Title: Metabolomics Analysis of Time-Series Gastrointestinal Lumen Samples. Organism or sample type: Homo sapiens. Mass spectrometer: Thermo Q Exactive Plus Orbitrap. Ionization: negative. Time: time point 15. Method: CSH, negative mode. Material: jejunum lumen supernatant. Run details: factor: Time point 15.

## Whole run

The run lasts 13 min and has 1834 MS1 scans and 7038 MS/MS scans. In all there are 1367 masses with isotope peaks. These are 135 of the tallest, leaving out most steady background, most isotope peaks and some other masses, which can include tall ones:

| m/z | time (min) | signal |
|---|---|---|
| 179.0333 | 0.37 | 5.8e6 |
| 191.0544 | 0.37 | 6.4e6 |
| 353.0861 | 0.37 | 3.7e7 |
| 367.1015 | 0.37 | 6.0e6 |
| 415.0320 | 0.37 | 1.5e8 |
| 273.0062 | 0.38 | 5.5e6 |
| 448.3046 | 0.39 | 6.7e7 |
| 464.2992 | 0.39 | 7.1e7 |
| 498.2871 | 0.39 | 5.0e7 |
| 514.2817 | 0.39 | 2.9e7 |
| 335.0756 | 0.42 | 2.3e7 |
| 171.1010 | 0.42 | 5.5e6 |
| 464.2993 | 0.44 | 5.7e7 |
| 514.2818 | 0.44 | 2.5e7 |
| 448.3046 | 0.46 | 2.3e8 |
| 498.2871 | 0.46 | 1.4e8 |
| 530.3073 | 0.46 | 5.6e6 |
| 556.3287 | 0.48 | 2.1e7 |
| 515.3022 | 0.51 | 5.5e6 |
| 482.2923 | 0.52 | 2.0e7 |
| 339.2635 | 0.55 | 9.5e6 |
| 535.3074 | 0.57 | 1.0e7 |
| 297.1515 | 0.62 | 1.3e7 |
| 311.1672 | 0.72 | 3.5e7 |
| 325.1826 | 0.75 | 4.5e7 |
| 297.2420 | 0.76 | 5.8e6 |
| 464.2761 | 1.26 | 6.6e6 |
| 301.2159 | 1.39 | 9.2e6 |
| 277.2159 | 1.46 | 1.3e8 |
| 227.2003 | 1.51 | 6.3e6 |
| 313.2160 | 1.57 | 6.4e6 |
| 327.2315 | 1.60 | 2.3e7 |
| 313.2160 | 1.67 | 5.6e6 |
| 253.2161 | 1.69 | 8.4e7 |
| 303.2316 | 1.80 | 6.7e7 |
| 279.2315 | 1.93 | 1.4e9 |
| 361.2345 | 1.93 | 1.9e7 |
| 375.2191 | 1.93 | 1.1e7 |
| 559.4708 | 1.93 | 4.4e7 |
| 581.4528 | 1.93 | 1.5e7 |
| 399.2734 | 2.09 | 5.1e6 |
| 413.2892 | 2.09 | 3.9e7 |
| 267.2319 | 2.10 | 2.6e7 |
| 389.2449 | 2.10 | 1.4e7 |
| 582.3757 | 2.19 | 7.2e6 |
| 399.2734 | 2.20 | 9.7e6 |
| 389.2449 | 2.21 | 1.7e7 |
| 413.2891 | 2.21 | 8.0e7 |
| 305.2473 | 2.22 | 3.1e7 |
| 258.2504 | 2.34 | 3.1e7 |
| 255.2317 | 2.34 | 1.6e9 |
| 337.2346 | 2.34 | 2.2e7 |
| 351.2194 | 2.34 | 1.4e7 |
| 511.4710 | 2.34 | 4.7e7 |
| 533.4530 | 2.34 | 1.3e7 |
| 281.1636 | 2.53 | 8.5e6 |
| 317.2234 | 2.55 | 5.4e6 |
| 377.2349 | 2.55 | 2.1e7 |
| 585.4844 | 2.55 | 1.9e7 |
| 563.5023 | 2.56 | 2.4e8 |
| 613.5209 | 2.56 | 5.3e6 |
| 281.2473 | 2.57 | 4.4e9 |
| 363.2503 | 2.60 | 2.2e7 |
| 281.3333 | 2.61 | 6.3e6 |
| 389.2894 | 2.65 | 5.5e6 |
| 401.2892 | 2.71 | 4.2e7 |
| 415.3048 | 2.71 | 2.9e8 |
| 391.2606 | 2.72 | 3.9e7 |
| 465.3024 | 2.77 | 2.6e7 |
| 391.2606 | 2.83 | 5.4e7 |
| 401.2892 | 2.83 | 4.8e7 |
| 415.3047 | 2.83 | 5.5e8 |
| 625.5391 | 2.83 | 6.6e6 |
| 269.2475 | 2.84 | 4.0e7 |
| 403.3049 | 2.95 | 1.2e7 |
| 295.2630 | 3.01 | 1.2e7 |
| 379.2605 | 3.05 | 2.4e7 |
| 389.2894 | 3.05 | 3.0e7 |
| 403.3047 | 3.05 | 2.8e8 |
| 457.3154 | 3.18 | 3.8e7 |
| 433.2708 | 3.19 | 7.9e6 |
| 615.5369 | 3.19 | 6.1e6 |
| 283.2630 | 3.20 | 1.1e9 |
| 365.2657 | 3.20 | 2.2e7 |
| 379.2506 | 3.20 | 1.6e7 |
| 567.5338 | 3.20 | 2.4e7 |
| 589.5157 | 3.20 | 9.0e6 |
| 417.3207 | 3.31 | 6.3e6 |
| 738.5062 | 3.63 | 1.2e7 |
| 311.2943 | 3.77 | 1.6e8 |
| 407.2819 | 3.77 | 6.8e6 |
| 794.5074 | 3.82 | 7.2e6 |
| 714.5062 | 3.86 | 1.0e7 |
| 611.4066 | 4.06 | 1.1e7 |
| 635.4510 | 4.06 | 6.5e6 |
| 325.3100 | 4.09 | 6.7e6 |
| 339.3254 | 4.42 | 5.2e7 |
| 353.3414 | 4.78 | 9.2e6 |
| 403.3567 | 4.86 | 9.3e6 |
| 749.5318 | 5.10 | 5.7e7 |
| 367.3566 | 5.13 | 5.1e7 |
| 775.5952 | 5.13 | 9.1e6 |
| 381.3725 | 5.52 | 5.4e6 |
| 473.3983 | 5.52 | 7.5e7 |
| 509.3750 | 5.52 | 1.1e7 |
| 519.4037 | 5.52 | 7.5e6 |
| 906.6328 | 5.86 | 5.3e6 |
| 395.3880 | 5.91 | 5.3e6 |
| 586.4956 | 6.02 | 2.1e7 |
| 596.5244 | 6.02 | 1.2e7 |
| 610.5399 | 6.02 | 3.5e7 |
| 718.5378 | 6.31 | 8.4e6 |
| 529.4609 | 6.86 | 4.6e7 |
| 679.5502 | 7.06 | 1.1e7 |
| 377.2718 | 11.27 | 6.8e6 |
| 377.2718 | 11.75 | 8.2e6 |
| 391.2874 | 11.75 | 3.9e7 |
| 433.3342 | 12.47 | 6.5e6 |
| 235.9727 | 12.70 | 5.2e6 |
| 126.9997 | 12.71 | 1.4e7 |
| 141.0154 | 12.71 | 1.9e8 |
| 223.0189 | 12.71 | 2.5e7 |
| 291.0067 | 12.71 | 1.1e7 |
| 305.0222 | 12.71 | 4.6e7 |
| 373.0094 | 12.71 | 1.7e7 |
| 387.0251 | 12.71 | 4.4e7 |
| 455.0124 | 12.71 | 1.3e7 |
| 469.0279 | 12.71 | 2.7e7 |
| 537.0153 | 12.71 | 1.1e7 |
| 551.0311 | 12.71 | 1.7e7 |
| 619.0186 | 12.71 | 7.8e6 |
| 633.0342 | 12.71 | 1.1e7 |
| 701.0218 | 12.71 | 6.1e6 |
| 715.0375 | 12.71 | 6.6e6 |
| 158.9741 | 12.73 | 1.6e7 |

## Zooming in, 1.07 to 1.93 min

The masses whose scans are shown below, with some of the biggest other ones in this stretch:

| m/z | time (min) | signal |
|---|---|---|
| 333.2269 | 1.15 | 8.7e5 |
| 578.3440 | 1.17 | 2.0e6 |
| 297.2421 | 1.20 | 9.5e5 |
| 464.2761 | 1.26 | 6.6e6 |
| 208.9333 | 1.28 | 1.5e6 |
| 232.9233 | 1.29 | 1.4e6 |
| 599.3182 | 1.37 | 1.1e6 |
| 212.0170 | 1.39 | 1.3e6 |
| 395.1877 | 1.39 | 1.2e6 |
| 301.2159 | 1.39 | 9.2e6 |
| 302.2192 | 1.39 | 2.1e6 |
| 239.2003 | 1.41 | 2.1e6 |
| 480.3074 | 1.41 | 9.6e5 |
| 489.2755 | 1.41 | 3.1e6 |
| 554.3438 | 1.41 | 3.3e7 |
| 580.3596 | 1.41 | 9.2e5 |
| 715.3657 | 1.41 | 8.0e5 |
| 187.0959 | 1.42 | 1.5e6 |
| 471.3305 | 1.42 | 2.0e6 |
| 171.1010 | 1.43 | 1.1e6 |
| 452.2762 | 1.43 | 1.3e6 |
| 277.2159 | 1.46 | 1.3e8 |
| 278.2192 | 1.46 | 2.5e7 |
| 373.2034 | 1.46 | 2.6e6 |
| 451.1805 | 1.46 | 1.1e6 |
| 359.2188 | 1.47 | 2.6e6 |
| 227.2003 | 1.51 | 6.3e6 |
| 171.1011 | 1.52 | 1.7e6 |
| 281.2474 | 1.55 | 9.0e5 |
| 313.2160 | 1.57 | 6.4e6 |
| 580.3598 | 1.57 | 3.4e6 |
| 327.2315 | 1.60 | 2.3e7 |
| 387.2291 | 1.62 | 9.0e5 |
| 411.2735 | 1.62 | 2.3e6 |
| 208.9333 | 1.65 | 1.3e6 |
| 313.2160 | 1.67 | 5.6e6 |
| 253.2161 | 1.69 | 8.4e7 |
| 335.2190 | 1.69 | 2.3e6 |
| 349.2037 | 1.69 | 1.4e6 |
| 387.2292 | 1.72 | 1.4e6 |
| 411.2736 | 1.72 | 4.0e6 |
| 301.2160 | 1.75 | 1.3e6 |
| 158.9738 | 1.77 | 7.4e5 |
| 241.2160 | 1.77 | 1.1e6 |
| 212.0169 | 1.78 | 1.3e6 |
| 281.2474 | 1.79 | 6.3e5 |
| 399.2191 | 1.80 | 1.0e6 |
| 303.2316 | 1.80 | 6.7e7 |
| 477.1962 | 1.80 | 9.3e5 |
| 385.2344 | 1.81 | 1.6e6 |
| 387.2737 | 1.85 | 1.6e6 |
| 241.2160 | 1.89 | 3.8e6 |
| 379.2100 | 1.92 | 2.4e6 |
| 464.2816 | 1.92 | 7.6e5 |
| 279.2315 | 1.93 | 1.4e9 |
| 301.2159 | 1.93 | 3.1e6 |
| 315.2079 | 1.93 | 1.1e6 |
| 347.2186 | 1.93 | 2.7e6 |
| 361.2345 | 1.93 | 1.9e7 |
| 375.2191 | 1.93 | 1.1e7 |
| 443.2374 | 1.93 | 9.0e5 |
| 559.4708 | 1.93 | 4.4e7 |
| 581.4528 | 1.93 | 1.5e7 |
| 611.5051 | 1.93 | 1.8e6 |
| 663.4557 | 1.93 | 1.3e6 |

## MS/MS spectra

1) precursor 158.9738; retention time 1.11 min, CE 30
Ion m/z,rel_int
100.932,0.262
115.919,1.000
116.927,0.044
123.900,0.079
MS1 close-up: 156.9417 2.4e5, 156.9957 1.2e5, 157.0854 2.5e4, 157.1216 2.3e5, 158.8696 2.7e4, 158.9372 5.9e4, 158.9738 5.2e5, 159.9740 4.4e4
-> Likely inorganic or metal-containing ion.

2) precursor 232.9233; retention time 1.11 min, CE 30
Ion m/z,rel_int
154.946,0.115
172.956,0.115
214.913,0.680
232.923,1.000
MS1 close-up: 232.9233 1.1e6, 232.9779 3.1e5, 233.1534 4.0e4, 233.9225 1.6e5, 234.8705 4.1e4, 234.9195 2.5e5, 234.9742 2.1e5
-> Likely inorganic or metal-containing ion.

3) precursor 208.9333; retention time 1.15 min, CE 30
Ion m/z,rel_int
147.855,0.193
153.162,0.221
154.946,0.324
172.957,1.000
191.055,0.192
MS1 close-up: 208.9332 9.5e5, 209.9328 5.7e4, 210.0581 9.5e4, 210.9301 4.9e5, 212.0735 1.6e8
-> Likely inorganic or metal-containing ion.

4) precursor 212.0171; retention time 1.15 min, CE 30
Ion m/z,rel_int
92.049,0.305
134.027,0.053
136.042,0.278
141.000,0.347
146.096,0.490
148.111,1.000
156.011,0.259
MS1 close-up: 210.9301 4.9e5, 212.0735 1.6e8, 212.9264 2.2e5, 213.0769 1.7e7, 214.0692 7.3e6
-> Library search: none. No confident formula. The spectrum may be mixed.

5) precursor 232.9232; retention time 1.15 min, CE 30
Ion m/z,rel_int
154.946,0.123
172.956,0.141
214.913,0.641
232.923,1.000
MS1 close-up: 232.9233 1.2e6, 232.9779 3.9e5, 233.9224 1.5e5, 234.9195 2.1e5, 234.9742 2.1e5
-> Likely inorganic or metal-containing ion.

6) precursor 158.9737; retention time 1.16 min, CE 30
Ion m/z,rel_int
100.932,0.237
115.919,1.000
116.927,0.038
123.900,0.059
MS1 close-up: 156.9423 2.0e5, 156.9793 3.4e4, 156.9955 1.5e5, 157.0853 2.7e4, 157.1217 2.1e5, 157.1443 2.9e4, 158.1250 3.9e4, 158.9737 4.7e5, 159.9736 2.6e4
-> Likely inorganic or metal-containing ion.

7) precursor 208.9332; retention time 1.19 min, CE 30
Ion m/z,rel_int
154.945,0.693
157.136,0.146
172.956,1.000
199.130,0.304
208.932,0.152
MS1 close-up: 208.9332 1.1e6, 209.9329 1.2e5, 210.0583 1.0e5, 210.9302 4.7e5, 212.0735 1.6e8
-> Likely formula C7H5Cl3O ([M-H]-, ion C7H4Cl3O-).
Assigned peaks: m/z 172.956 C7H3Cl2O- (HCl lost); m/z 208.932 C7H4Cl3O- (precursor)

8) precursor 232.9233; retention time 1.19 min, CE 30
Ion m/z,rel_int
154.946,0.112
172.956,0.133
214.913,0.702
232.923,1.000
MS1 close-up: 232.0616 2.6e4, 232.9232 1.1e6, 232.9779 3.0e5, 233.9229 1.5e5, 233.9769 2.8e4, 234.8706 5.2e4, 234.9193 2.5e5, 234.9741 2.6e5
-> Likely inorganic or metal-containing ion.

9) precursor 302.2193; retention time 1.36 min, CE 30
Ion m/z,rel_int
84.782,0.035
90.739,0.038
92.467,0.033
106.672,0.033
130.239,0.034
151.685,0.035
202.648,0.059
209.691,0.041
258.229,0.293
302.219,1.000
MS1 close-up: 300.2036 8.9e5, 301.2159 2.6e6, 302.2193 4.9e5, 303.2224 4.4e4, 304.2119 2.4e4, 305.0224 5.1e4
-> Ion formula C20H29O2-; adduct and structure open. The selected precursor is its M+1 isotope peak.

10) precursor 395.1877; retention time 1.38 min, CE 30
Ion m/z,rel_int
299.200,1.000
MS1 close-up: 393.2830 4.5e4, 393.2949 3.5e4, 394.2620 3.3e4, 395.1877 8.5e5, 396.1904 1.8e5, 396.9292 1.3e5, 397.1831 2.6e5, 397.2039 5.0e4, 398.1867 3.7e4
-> Ion formula probably C21H31O5S-.
Assigned peaks: m/z 299.200 C20H27O2- (CH4O3S lost)

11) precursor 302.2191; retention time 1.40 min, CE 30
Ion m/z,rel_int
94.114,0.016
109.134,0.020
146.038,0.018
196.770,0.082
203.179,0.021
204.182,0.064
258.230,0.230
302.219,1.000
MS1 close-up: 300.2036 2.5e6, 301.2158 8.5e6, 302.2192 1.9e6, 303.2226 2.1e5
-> Ion formula C20H29O2-; adduct and structure open. The selected precursor is its M+1 isotope peak.

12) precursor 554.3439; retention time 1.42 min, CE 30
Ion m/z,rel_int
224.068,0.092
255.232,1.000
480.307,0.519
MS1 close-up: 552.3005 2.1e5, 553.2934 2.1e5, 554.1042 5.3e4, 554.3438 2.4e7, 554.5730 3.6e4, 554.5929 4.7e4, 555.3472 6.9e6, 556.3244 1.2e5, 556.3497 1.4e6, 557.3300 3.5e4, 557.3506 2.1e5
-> Probably LPC 16:0, C24H50NO7P, as [M+CH3COO]-.
Assigned peaks: m/z 224.068 C7H15NO5P-; m/z 255.232 C16H31O2-; m/z 480.307 C23H47NO7P- (C3H6O2 lost)

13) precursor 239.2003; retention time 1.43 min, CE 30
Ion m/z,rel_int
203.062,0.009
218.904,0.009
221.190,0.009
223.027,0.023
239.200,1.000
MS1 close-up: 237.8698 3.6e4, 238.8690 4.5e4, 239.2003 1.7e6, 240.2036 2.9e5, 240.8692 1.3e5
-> Ion formula probably C15H27O2-. A better scan would help confirm this.

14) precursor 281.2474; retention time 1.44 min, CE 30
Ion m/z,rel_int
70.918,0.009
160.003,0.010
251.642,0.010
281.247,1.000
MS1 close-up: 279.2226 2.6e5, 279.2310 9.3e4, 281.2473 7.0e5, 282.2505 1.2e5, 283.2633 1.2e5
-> Ion formula probably C18H33O2-. A better scan would help confirm this.

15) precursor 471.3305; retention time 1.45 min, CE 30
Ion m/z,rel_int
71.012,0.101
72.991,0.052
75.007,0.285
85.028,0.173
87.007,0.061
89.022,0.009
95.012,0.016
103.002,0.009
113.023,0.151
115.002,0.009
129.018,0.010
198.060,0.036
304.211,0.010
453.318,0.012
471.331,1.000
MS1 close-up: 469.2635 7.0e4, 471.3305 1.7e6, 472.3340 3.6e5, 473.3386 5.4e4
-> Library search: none. No confident formula.

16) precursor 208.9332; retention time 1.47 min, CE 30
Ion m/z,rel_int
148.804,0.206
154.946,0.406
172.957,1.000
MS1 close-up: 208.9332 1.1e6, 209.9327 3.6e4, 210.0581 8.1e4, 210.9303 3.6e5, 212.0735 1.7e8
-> Ion formula C7H4Cl3O-; adduct and structure open. A better scan would help confirm this.

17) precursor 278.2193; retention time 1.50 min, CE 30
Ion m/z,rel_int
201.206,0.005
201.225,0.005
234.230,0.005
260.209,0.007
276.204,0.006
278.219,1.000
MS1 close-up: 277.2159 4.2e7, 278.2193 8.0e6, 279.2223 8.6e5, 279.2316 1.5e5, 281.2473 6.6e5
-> Ion formula probably C18H29O2-. The selected precursor is its M+1 isotope peak.

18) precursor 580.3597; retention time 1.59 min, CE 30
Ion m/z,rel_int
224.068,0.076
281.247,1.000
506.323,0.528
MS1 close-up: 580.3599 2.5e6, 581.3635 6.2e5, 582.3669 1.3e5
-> Ion formula C28H55NO9P-; adduct and structure open. Class: Glycerophospholipids.
Assigned peaks: m/z 224.068 C7H15NO5P-; m/z 281.247 C18H33O2-; m/z 506.323 C25H49NO7P- (C3H6O2 lost)

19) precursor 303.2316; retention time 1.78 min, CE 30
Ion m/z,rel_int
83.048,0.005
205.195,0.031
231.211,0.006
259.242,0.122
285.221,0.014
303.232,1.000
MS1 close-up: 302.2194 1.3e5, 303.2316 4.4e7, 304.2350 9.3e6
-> Ion formula C20H31O2-; adduct and structure open. Class: Fatty Acyls.
Assigned peaks: m/z 205.195 C15H25- (C5H6O2 lost); m/z 231.211 C17H27- (C3H4O2 lost); m/z 259.242 C19H31- (CO2 lost); m/z 285.221 C20H29O- (H2O lost); m/z 303.232 C20H31O2- (precursor)

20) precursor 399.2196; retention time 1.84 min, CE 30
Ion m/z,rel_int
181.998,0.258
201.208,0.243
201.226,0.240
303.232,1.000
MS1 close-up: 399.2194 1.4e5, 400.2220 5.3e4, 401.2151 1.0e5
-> Ion formula probably C21H35O5S-.
Assigned peaks: m/z 303.232 C20H31O2- (CH4O3S lost)

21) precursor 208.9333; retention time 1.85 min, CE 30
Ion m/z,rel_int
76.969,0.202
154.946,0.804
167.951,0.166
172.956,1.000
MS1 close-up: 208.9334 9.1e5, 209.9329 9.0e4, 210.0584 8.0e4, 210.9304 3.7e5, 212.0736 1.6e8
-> Ion formula C7H4Cl3O-; adduct and structure open. A better scan would help confirm this.
Assigned peaks: m/z 172.956 C7H3Cl2O- (HCl lost)

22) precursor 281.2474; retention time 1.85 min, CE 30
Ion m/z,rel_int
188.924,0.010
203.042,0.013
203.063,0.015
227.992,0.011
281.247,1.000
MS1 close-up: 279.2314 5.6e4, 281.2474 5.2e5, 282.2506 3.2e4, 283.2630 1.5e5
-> Ion formula probably C18H33O2-.

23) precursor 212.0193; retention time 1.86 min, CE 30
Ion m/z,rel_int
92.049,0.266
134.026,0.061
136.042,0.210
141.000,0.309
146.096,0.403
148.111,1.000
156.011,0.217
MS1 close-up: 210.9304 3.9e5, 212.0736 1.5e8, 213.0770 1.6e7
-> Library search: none. No confident formula. The spectrum may be mixed.

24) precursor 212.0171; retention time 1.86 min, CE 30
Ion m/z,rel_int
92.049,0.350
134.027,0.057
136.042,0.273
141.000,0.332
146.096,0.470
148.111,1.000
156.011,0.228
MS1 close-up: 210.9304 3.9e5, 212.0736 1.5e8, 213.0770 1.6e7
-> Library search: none. No confident formula. The spectrum may be mixed.

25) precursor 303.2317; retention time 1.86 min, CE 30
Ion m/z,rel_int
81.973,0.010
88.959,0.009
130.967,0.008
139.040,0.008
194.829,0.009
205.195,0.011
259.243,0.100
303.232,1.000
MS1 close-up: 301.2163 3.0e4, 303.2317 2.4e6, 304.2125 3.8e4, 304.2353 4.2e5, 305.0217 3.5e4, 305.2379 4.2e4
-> Likely formula C20H32O2 ([M-H]-, ion C20H31O2-).
Assigned peaks: m/z 205.195 C15H25- (C5H6O2 lost); m/z 259.243 C19H31- (CO2 lost); m/z 303.232 C20H31O2- (precursor)

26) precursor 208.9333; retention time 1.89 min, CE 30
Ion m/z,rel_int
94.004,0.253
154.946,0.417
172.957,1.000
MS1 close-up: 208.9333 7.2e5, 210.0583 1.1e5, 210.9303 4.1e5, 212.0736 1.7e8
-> Ion formula C7H4Cl3O-; adduct and structure open. A better scan would help confirm this.

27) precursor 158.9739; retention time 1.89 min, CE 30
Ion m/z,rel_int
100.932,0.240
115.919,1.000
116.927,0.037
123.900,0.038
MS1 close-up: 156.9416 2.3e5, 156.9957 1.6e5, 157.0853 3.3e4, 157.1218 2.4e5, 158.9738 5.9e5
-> Likely inorganic or metal-containing ion.

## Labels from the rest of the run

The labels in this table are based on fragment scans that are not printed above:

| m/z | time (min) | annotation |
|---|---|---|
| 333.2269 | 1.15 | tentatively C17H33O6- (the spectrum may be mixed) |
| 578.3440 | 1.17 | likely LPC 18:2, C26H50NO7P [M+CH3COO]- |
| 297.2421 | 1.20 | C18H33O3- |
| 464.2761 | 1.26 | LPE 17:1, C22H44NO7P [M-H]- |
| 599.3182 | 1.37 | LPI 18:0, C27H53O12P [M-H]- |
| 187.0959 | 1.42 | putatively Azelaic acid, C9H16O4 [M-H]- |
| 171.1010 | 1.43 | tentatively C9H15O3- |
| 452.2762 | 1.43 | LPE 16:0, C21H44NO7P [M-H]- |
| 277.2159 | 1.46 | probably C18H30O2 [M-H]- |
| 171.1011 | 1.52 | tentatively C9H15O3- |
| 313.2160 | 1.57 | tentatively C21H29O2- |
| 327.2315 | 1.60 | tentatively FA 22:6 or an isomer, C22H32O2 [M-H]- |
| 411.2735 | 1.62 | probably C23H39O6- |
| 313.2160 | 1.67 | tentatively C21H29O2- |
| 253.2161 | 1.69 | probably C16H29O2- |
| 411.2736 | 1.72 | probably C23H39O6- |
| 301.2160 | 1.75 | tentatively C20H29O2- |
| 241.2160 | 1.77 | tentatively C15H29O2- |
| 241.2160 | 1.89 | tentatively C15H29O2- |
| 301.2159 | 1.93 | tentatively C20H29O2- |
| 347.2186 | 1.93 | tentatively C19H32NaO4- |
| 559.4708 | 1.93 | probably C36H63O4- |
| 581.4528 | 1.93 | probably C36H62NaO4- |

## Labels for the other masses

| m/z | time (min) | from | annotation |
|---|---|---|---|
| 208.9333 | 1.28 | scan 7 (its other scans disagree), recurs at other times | probably C7H5Cl3O [M-H]- (perhaps background, or a peak's tail) |
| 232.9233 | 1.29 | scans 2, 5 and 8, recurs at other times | probably an inorganic or metal-containing ion (perhaps background, or a peak's tail) |
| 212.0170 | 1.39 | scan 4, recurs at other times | not assigned (perhaps background, or a peak's tail) |
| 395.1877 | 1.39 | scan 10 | tentatively C21H31O5S- |
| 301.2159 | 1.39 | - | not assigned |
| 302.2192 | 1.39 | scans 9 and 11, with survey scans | probably an isotope peak of 301.2159 |
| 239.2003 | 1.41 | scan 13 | tentatively C15H27O2- |
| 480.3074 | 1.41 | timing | probably an in-source fragment of the molecule that gives 554.3438 (likely LPC 16:0) |
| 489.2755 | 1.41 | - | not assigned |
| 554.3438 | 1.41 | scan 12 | likely LPC 16:0, C24H50NO7P [M+CH3COO]- |
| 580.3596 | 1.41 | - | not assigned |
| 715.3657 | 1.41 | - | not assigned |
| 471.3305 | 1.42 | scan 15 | not assigned |
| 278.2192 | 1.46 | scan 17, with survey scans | probably an isotope peak of 277.2159 |
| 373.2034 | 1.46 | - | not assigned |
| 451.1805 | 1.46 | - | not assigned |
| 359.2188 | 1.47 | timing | probably [M-H+CH3COONa]- of the molecule that gives 277.2159 (C18H30O2) |
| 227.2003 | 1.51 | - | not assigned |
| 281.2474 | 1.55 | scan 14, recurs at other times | tentatively C18H33O2- (perhaps background, or a peak's tail) |
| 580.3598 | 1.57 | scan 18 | C28H55NO9P- |
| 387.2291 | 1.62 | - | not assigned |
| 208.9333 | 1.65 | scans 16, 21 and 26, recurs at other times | probably C7H4Cl3O- (perhaps background, or a peak's tail) |
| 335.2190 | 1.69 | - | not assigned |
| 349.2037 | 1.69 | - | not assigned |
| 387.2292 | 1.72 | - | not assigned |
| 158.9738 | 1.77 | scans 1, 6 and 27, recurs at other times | probably an inorganic or metal-containing ion (perhaps background, or a peak's tail) |
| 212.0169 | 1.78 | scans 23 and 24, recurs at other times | not assigned (perhaps background, or a peak's tail) |
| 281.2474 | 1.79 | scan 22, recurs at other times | tentatively C18H33O2- (perhaps background, or a peak's tail) |
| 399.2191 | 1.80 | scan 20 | tentatively C21H35O5S- |
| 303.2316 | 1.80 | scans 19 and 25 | probably C20H32O2 [M-H]- |
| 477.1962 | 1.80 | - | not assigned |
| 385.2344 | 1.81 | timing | probably [M-H+CH3COONa]- of the molecule that gives 303.2316 (C20H32O2) |
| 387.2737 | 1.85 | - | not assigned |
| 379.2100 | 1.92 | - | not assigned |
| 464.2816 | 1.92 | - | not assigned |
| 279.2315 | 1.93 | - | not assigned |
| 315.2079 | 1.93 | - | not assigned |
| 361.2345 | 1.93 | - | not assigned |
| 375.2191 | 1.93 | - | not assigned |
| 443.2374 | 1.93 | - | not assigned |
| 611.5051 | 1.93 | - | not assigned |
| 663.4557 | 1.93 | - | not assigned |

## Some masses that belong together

- At 1.41 min, 2 masses probably come from one molecule, likely LPC 16:0 (C24H50NO7P): 554.3438 [M+CH3COO]- and 480.3074 fragment.
- At 1.46 min, 2 masses probably come from one molecule, C18H30O2: 277.2159 [M-H]- and 359.2188 [M-H+CH3COONa]-.
- At 1.80 min, 2 masses probably come from one molecule, C20H32O2: 303.2316 [M-H]- and 385.2344 [M-H+CH3COONa]-.